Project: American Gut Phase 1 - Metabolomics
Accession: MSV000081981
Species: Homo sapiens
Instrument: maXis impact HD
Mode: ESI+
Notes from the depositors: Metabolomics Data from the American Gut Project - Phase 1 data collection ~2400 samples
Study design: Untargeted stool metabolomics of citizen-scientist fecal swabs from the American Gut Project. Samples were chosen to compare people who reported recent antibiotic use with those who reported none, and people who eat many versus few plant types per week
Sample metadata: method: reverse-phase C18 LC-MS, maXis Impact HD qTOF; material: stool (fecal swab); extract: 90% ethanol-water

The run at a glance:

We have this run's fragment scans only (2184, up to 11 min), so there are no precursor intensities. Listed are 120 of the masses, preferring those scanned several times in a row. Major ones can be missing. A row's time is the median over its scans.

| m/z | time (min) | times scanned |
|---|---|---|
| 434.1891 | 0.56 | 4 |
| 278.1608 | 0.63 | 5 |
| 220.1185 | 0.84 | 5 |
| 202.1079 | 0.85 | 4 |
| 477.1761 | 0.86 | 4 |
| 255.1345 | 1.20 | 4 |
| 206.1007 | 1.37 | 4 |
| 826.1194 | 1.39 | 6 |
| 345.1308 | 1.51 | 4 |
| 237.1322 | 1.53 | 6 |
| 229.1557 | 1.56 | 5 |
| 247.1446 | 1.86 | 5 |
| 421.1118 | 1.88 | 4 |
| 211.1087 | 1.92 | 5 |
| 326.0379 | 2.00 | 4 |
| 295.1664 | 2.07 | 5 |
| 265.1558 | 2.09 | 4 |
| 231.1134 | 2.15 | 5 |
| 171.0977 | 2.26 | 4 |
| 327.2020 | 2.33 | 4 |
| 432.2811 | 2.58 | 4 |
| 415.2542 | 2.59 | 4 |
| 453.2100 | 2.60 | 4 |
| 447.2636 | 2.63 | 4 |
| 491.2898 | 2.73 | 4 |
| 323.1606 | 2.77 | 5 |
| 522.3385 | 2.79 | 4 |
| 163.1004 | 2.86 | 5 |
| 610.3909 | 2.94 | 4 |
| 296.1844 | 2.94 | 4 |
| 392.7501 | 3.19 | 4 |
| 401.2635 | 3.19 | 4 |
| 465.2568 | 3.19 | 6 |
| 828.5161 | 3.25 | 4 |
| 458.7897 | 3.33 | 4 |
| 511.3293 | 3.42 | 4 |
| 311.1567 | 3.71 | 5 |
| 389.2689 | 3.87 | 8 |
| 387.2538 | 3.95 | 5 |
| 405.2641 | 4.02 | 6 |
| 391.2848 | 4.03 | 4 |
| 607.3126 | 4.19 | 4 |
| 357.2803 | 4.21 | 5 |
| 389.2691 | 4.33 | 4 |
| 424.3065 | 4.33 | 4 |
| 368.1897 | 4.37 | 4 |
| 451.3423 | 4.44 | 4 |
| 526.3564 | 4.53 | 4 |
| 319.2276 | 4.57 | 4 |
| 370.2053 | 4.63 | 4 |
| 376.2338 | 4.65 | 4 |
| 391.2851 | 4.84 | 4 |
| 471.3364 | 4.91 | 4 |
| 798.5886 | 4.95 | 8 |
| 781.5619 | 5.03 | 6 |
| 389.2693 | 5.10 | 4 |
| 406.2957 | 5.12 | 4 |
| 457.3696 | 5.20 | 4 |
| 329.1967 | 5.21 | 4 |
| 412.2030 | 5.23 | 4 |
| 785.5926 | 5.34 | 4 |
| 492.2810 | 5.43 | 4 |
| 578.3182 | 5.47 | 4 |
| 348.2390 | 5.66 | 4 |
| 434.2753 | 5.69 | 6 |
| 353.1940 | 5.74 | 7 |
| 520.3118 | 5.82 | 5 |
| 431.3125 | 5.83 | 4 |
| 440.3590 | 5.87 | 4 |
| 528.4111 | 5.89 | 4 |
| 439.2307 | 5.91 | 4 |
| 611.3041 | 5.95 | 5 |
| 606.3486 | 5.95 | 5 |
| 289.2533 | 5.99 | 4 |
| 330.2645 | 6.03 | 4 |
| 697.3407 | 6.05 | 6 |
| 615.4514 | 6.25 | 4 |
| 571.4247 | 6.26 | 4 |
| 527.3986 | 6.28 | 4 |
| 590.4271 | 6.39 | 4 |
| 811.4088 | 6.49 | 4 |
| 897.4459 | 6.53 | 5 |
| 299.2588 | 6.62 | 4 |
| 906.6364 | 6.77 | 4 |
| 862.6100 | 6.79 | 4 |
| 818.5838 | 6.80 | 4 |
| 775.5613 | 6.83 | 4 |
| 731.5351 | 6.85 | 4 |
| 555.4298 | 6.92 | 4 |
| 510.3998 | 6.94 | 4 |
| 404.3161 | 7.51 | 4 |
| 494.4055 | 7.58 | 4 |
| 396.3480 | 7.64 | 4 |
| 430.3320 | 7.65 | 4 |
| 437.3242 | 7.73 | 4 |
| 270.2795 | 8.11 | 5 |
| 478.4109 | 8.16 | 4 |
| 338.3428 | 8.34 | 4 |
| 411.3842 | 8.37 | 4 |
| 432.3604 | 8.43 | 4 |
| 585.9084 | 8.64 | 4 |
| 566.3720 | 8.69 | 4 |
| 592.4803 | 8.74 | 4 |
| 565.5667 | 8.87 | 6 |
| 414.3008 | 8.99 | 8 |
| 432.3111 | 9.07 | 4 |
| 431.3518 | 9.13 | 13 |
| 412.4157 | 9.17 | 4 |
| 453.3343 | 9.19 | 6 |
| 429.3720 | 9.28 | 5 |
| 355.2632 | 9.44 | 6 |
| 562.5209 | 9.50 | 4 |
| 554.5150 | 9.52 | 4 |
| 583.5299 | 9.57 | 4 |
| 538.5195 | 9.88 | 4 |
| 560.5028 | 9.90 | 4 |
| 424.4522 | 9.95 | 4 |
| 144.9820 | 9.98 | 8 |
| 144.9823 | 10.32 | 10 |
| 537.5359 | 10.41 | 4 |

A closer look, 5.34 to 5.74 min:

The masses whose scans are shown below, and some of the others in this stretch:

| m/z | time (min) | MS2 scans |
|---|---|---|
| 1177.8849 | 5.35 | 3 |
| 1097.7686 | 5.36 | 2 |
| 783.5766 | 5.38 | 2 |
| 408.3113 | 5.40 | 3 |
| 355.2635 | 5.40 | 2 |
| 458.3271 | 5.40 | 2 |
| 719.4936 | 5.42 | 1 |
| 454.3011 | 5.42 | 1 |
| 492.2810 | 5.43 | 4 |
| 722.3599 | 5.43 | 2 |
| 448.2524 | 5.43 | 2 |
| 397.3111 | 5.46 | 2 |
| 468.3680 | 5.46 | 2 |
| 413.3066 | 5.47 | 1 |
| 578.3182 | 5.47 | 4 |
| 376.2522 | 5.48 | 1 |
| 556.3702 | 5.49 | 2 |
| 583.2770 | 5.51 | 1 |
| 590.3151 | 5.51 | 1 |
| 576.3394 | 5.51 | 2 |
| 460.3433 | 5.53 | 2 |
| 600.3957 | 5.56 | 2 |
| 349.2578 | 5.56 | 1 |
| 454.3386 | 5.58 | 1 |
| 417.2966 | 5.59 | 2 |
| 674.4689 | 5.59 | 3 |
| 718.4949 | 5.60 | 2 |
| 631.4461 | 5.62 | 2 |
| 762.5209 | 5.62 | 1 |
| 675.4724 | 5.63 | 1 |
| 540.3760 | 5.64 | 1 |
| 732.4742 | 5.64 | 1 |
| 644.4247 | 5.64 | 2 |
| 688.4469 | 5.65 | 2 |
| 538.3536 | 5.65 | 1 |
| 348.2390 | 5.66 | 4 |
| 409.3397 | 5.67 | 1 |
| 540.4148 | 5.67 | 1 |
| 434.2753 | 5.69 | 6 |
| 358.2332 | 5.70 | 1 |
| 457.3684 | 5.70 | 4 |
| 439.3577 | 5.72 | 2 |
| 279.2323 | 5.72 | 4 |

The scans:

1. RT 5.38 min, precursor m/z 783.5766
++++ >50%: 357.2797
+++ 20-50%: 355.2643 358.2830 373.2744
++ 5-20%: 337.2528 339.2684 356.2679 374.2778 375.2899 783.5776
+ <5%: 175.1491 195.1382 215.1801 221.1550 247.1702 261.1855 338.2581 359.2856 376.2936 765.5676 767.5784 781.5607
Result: [M+H]+ of C48H78O8; a weak lead is CC(CCC(=O)O)C1CCC2C3C(O)CC4CC(OC(=O)CCC(C)C5CCC6C7C(O)CC8CC(O)CCC8(C)C7CC(O)C56C)CCC4(C)C3CCC12C or something close to it. Estimated probability 0.52.
Ranked candidates for C48H78O8 [M+H]+:
- CC(CCC(=O)O)C1CCC2C3C(O)CC4CC(OC(=O)CCC(C)C5CCC6C7C(O)CC8CC(O)CCC8(C)C7CC(O)C56C)CCC4(C)C3CCC12C (0.38)
- CC(CCC(=O)OC1CCC2(C)C(C1)CC(O)C1C2CC(O)C2(C)C(C(C)CCC(=O)O)CCC12)C1CCC2C3CCC4CC(O)CCC4(C)C3CC(O)C12C (0.10)
- CC(CCC(=O)OC1CCC2(C)C(C1)CC(O)C1C2CC(O)C2(C)C(C(C)CCC(=O)O)CCC12)C1CCC2C3C(O)CC4CC(O)CCC4(C)C3CCC12C (0.07)
- none of these (0.45)
Peaks:
- 783.5776: C48H79O8+ precursor
- 375.2899: C24H39O3+
- 373.2744: C24H37O3+
- 357.2797: C24H37O2+
- 355.2643: C24H35O2+
- 339.2684: C24H35O+
- 337.2528: C24H33O+

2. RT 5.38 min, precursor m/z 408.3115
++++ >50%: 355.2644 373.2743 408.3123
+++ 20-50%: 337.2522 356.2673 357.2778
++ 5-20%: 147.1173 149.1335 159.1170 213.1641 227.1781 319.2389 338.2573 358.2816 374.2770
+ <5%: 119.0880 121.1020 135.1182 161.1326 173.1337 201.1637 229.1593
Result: [M+NH4]+ of C24H38O4; a weak lead is 7alpha-hydroxy-3-oxo-5beta-cholan-24-oate, CC(CCC(=O)O)C1CCC2C3C(O)CC4CC(=O)CCC4(C)C3CCC12C or something close to it. Estimated probability 0.68. Class: Steroids and steroid derivatives.
Ranked candidates for C24H38O4 [M+NH4]+:
- 7alpha-hydroxy-3-oxo-5beta-cholan-24-oate, CC(CCC(=O)O)C1CCC2C3C(O)CC4CC(=O)CCC4(C)C3CCC12C (0.41)
- 12alpha-hydroxy-3-oxo-5beta-cholan-24-oate, CC(CCC(=O)O)C1CCC2C3CCC4CC(=O)CCC4(C)C3CC(O)C12C (0.24)
- 3beta-Hydroxy-11-oxo-5beta-cholan-24-oic Acid, CC(CCC(=O)O)C1CCC2C3CCC4CC(O)CCC4(C)C3C(=O)CC12C (0.06)
- CC(CCC(=O)O)C1CCC2C3CC(=O)C4CC(O)CCC4(C)C3CCC12C (0.05)
- none of these (0.24)
Peaks:
- 408.3123: C24H42NO4+ precursor
- 373.2743: C24H37O3+ (H2O + NH3 lost)
- 355.2644: C24H35O2+ (2 H2O + NH3 lost)
- 337.2522: C24H33O+
- 213.1641: C16H21+
- 201.1637: C15H21+
- 173.1337: C13H17+
- 161.1326: C12H17+
- 159.1170: C12H15+
- 149.1335: C11H17+
- 147.1173: C11H15+
- 121.1020: C9H13+

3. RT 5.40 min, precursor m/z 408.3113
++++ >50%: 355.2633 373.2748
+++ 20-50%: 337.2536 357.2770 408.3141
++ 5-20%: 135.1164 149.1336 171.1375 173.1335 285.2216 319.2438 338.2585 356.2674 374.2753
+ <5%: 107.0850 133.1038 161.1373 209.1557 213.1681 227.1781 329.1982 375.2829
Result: [M+NH4]+ of C24H38O4; a weak lead is 7alpha-hydroxy-3-oxo-5beta-cholan-24-oate, CC(CCC(=O)O)C1CCC2C3C(O)CC4CC(=O)CCC4(C)C3CCC12C or something close to it. Estimated probability 0.67. Class: Steroids and steroid derivatives.
Ranked candidates for C24H38O4 [M+NH4]+:
- 7alpha-hydroxy-3-oxo-5beta-cholan-24-oate, CC(CCC(=O)O)C1CCC2C3C(O)CC4CC(=O)CCC4(C)C3CCC12C (0.40)
- 12alpha-hydroxy-3-oxo-5beta-cholan-24-oate, CC(CCC(=O)O)C1CCC2C3CCC4CC(=O)CCC4(C)C3CC(O)C12C (0.24)
- 3beta-Hydroxy-11-oxo-5beta-cholan-24-oic Acid, CC(CCC(=O)O)C1CCC2C3CCC4CC(O)CCC4(C)C3C(=O)CC12C (0.06)
- CC(CCC(=O)O)C1CCC2C3CC(=O)C4CC(O)CCC4(C)C3CCC12C (0.05)
- none of these (0.25)
Peaks:
- 408.3141: C24H42NO4+ precursor
- 373.2748: C24H37O3+ (H2O + NH3 lost)
- 355.2633: C24H35O2+ (2 H2O + NH3 lost)
- 337.2536: C24H33O+
- 319.2438: C24H31+
- 173.1335: C13H17+
- 171.1375: C10H19O2+
- 149.1336: C11H17+
- 135.1164: C10H15+
- 107.0850: C8H11+

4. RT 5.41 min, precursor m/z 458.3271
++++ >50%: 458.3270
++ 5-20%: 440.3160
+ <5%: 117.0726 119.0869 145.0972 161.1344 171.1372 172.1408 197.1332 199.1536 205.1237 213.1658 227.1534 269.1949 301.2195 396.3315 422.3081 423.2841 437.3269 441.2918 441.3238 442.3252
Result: Ion formula C28H44NO4+; adduct and structure open.

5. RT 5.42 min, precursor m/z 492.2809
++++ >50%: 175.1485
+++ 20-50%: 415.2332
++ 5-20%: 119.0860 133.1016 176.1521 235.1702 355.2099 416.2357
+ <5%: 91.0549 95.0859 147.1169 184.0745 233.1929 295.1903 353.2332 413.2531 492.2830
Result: C23H42NO10+; most likely C23H38O10 as [M+NH4]+. No structure assigned. Estimated probability 0.87. Class: Carboxylic acids and derivatives.
Ranked candidates for C23H38O10 [M+NH4]+:
- (4,6,7,9-tetraacetyloxy-5-propyldecan-2-yl) acetate, CCCC(C(CC(C)OC(C)=O)OC(C)=O)C(OC(C)=O)C(CC(C)OC(C)=O)OC(C)=O (0.09)
- CCCC(CC(CC(CC(CC(C)OC(C)=O)OC(C)=O)OC(C)=O)OC(C)=O)OC(C)=O (in silico) (0.05)
- none of these (0.86)
Peaks:
- 492.2830: C23H42NO10+ precursor
- 415.2332: C21H35O8+ (C2H7NO2 lost)
- 235.1702: C15H23O2+
- 175.1485: C13H19+
- 147.1169: C11H15+
- 133.1016: C10H13+
- 119.0860: C9H11+

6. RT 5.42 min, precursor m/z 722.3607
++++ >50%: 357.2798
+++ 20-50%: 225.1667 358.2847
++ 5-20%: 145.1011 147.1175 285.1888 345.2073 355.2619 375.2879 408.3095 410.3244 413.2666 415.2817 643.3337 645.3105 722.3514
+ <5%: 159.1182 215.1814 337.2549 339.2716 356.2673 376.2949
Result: Tentative composition C33H56NO16+. Another ion of the same compound would help confirm this. Estimated probability 0.69.
Peaks:
- 645.3105: C31H49O14+ (C2H7NO2 lost)
- 643.3337: C32H51O13+ (CH5NO3 lost)
- 357.2798: C24H37O2+
- 355.2619: C24H35O2+
- 345.2073: C21H29O4+
- 337.2549: C24H33O+
- 147.1175: C11H15+
- 145.1011: C11H13+

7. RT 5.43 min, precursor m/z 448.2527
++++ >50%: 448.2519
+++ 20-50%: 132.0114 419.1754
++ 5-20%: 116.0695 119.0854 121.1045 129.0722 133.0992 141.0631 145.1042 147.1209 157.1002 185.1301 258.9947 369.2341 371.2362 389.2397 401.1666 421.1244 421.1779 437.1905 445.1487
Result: Low-mass fragments fit 119.0854 C9H11+.

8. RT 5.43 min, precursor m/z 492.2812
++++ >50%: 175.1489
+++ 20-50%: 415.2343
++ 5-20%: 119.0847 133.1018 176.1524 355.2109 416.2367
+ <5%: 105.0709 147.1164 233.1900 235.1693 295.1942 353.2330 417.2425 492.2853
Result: C23H42NO10+; most likely C23H38O10 as [M+NH4]+. No structure assigned. Estimated probability 0.87. Class: Carboxylic acids and derivatives.
Ranked candidates for C23H38O10 [M+NH4]+:
- (4,6,7,9-tetraacetyloxy-5-propyldecan-2-yl) acetate, CCCC(C(CC(C)OC(C)=O)OC(C)=O)C(OC(C)=O)C(CC(C)OC(C)=O)OC(C)=O (0.09)
- CCCC(CC(CC(CC(CC(C)OC(C)=O)OC(C)=O)OC(C)=O)OC(C)=O)OC(C)=O (in silico) (0.05)
- none of these (0.86)
Peaks:
- 492.2853: C23H42NO10+ precursor
- 415.2343: C21H35O8+ (C2H7NO2 lost)
- 355.2109: C19H31O6+ (C4H11NO4 lost)
- 175.1489: C13H19+
- 133.1018: C10H13+

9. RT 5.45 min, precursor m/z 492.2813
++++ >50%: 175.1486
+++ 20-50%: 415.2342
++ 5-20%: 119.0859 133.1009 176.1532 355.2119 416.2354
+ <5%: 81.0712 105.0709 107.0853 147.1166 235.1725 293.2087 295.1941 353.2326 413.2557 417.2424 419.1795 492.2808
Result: C23H42NO10+; most likely C23H38O10 as [M+NH4]+. No structure assigned. Estimated probability 0.87. Class: Carboxylic acids and derivatives.
Ranked candidates for C23H38O10 [M+NH4]+:
- (4,6,7,9-tetraacetyloxy-5-propyldecan-2-yl) acetate, CCCC(C(CC(C)OC(C)=O)OC(C)=O)C(OC(C)=O)C(CC(C)OC(C)=O)OC(C)=O (0.09)
- CCCC(CC(CC(CC(CC(C)OC(C)=O)OC(C)=O)OC(C)=O)OC(C)=O)OC(C)=O (in silico) (0.05)
- none of these (0.86)
Peaks:
- 492.2808: C23H42NO10+ precursor
- 415.2342: C21H35O8+ (C2H7NO2 lost)
- 413.2557: C22H37O7+ (CH5NO3 lost)
- 355.2119: C19H31O6+ (C4H11NO4 lost)
- 353.2326: C20H33O5+ (C3H9NO5 lost)
- 175.1486: C13H19+
- 133.1009: C10H13+
- 119.0859: C9H11+

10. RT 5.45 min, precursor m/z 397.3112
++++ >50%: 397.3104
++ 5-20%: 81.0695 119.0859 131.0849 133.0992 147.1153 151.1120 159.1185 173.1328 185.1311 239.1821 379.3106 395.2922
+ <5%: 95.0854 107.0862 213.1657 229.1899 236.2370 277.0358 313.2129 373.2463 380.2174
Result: Tentative composition C27H41O2+.

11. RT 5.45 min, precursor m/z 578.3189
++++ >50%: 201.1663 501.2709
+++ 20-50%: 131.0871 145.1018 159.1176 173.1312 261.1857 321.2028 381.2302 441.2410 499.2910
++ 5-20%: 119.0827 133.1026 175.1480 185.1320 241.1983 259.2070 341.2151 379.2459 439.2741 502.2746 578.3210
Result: Tentative composition C27H48NO12+. A better scan would help confirm this.

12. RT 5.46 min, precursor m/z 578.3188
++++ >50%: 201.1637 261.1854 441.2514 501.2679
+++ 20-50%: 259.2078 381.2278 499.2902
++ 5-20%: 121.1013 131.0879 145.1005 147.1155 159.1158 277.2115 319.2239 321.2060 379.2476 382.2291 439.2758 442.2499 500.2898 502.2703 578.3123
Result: Tentative composition C27H48NO12+. A better scan would help confirm this. Estimated probability 0.75.
Peaks:
- 578.3123: C27H48NO12+ precursor
- 501.2679: C25H41O10+ (C2H7NO2 lost)
- 499.2902: C26H43O9+ (CH5NO3 lost)
- 381.2278: C21H33O6+ (C6H15NO6 lost)
- 379.2476: C22H35O5+ (C5H13NO7 lost)
- 321.2060: C19H29O4+
- 261.1854: C17H25O2+
- 201.1637: C15H21+
- 145.1005: C11H13+
- 121.1013: C9H13+

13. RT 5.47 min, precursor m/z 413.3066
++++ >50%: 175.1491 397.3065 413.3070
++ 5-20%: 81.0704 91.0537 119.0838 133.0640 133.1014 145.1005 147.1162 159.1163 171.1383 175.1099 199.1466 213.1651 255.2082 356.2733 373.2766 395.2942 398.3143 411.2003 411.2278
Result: Ion formula C27H41O3+; adduct and structure open. Estimated probability 0.98.
Ranked candidates for C27H40O3 [M+H]+:
- Calcipotriol, C=C1C(=CC=C2CCCC3(C)C2CCC3C(C)C=CC(O)C2CC2)CC(O)CC1O (0.07)
- CC(=O)OC1CCC2(C)C(=CCC3C2CCC2(C)C3CC3CCCCC32C(C)=O)C1 (0.04)
- none of these (0.89)
Peaks:
- 413.3070: C27H41O3+ precursor
- 395.2942: C27H39O2+ (H2O lost)
- 373.2766: C24H37O3+ (C3H4 lost)
- 213.1651: C16H21+
- 175.1491: C13H19+
- 171.1383: C10H19O2+
- 159.1163: C12H15+
- 147.1162: C11H15+
- 145.1005: C11H13+
- 133.1014: C10H13+
- 91.0537: C7H7+
- 81.0704: C6H9+

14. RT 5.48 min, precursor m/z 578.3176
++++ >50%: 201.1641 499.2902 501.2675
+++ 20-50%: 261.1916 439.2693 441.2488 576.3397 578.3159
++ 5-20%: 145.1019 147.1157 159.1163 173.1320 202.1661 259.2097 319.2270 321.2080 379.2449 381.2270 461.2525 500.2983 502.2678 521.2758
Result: Tentative composition C27H48NO12+. A better scan would help confirm this. Estimated probability 0.80.
Peaks:
- 578.3159: C27H48NO12+ precursor
- 500.2983: C26H44O9+•
- 499.2902: C26H43O9+ (CH5NO3 lost)
- 461.2525: C26H37O7+
- 441.2488: C23H37O8+ (C4H11NO4 lost)
- 439.2693: C24H39O7+ (C3H9NO5 lost)
- 381.2270: C21H33O6+ (C6H15NO6 lost)
- 321.2080: C19H29O4+
- 319.2270: C20H31O3+
- 201.1641: C15H21+
- 173.1320: C13H17+
- 159.1163: C12H15+
- 145.1019: C11H13+

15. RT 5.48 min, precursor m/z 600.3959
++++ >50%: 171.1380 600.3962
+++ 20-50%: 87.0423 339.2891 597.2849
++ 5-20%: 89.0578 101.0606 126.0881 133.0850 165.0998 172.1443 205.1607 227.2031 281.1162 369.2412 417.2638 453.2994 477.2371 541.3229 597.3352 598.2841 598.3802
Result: Ion formula C28H58NO12+; adduct and structure open. A better scan would help confirm this.

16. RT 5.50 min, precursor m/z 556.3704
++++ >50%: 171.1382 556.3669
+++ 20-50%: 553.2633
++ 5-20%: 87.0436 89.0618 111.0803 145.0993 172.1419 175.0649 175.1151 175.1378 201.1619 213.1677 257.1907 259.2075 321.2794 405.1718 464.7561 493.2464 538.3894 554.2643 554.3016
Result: C26H54NO11+; most likely C26H50O11 as [M+NH4]+. No structure assigned. A better scan would help confirm this. Estimated probability 0.83.
Ranked candidates for C26H50O11 [M+NH4]+:
- CCCCCCCCCC(=O)OCCOCCOCCOCCOCCOCCOCCOCC(=O)O (0.49)
- none of these (0.51)
Peaks:
- 556.3669: C26H54NO11+ precursor
- 259.2075: C18H27O+
- 257.1907: C18H25O+
- 171.1382: C10H19O2+
- 111.0803: C7H11O+
- 87.0436: C4H7O2+

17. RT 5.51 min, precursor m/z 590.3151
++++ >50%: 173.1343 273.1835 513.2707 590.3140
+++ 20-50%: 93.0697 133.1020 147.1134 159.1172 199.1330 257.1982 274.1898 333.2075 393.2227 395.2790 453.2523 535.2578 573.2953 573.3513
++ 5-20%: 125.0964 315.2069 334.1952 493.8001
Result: Low-mass fragments fit 159.1172 C12H15+, 133.1020 C10H13+, 93.0697 C7H9+.

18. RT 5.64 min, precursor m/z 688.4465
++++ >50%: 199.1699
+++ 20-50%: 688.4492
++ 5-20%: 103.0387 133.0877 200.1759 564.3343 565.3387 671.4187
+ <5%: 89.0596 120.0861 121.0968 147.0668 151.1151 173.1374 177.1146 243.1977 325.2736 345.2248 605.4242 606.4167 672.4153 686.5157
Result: C32H66NO14+; most likely C32H62O14 as [M+NH4]+. No structure assigned. Estimated probability 0.91. Class: Carboxylic acids and derivatives.
Ranked candidates for C32H62O14 [M+NH4]+:
- CCCCCCCCCC(=O)OCCOCCOCCOCCOCCOCCOCCOCCOCCOCCOCC(=O)O (0.50)
- CCCCCCCCCC(=O)OCCOC(=O)COCCOCCOCCOCCOCCOCCOCCOCCOCCO (in silico) (0.05)
- none of these (0.45)
Peaks:
- 688.4492: C32H66NO14+ precursor
- 671.4187: C32H63O14+ (NH3 lost)
- 325.2736: C20H37O3+
- 199.1699: C12H23O2+
- 103.0387: C4H7O3+

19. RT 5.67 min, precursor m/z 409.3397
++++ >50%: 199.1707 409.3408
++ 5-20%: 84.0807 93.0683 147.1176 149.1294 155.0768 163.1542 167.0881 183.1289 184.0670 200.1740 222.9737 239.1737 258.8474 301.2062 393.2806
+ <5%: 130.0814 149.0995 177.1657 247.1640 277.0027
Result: Low-mass fragments fit 147.1176 C11H15+, 84.0807 C5H10N+. Possible markers: 84.0807 (lysine or pipecolate immonium).

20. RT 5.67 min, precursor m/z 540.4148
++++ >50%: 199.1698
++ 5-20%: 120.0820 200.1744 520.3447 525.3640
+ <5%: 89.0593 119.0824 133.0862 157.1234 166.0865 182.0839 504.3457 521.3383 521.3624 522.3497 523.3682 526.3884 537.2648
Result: Likely CCCCCCCCCC(=O)OCCOCCOCCOCCOCCOCCOCCOC(C)C (C27H54O9, [M+NH4]+). Estimated probability 0.71. Class: Fatty Acyls.
Ranked candidates for C27H54O9 [M+NH4]+:
- CCCCCCCCCC(=O)OCCOCCOCCOCCOCCOCCOCCOC(C)C (0.71)
- none of these (0.29)
Peaks:
- 199.1698: C12H23O2+ (piece *CCOC(=O)CCCCCCCCC)

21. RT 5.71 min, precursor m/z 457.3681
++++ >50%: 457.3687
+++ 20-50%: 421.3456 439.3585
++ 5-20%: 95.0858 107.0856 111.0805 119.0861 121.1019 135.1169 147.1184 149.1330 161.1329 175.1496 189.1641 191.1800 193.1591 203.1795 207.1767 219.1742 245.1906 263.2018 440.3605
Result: C30H49O3+; most likely C30H48O3 as [M+H]+. No structure assigned. Estimated probability 0.94.
Peaks:
- 457.3687: C30H49O3+ precursor
- 439.3585: C30H47O2+ (H2O lost)
- 421.3456: C30H45O+ (2 H2O lost)
- 263.2018: C17H27O2+ (C13H22O lost)
- 245.1906: C17H25O+
- 219.1742: C15H23O+
- 203.1795: C15H23+
- 193.1591: C13H21O+
- 191.1800: C14H23+
- 189.1641: C14H21+
- 161.1329: C12H17+
- 149.1330: C11H17+
- 135.1169: C10H15+
- 121.1019: C9H13+
- 119.0861: C9H11+
- 111.0805: C7H11O+
- 107.0856: C8H11+
- 95.0858: C7H11+

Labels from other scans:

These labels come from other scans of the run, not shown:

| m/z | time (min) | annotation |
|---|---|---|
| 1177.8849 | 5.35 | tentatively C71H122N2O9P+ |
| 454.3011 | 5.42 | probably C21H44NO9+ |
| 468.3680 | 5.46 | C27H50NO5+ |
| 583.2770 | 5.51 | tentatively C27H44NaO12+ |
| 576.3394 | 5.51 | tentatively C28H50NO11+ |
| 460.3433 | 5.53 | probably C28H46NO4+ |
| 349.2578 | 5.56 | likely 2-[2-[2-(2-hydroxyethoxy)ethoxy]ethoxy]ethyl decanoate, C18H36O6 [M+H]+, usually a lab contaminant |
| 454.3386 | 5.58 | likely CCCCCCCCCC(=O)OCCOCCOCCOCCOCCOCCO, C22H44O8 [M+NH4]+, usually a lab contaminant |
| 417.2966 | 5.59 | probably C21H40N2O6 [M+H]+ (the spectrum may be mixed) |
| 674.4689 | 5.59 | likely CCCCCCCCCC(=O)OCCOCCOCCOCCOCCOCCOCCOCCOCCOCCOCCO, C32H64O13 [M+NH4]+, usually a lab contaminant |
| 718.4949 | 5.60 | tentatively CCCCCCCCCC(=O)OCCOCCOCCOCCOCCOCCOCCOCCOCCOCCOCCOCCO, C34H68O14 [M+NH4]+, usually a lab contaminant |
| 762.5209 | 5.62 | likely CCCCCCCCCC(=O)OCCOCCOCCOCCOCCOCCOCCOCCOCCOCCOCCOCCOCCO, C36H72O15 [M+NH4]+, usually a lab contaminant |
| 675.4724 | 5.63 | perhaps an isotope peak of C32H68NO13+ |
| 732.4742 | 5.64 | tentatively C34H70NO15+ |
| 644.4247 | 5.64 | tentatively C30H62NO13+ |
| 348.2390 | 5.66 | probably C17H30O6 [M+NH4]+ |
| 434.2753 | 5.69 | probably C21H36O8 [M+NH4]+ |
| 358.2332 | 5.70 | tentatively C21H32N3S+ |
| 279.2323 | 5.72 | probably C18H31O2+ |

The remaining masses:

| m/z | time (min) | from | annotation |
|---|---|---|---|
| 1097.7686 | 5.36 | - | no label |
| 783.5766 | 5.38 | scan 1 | tentatively CC(CCC(=O)O)C1CCC2C3C(O)CC4CC(OC(=O)CCC(C)C5CCC6C7C(O)CC8CC(O)CCC8(C)C7CC(O)C56C)CCC4(C)C3CCC12C or an isomer, C48H78O8 [M+H]+ |
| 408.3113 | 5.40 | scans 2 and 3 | tentatively 7alpha-hydroxy-3-oxo-5beta-cholan-24-oate or an isomer, C24H38O4 [M+NH4]+ |
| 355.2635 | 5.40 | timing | probably [M+H-2H2O]+ of the molecule that gives 408.3113 (tentatively 7alpha-hydroxy-3-oxo-5beta-cholan-24-oate or an isomer) |
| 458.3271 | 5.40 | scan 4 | probably C28H44NO4+ |
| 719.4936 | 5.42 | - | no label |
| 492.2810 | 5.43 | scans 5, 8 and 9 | probably C23H38O10 [M+NH4]+ |
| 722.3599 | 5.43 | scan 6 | tentatively C33H56NO16+ |
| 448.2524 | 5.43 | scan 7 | no label |
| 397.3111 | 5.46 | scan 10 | tentatively C27H41O2+ |
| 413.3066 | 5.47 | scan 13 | C27H41O3+ |
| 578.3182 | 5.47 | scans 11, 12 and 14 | tentatively C27H48NO12+ |
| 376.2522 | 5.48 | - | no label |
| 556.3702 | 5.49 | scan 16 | probably C26H50O11 [M+NH4]+ |
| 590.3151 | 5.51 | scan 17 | no label |
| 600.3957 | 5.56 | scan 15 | probably C28H58NO12+ |
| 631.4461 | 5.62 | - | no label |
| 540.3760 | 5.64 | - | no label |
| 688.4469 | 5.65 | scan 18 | probably C32H62O14 [M+NH4]+ |
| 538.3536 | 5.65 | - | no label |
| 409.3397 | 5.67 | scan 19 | no label |
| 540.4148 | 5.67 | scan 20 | likely CCCCCCCCCC(=O)OCCOCCOCCOCCOCCOCCOCCOC(C)C, C27H54O9 [M+NH4]+, usually a lab contaminant |
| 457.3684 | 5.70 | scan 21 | probably C30H48O3 [M+H]+ |
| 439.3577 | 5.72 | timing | probably [M+H-H2O]+ of the molecule that gives 457.3684 (C30H48O3) |

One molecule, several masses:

- At 5.40 min, 2 masses probably come from one molecule, tentatively 7alpha-hydroxy-3-oxo-5beta-cholan-24-oate or an isomer (C24H38O4): 408.3113 [M+NH4]+ and 355.2635 [M+H-2H2O]+.
- At 5.70 min, 2 masses probably come from one molecule, C30H48O3: 457.3684 [M+H]+ and 439.3577 [M+H-H2O]+.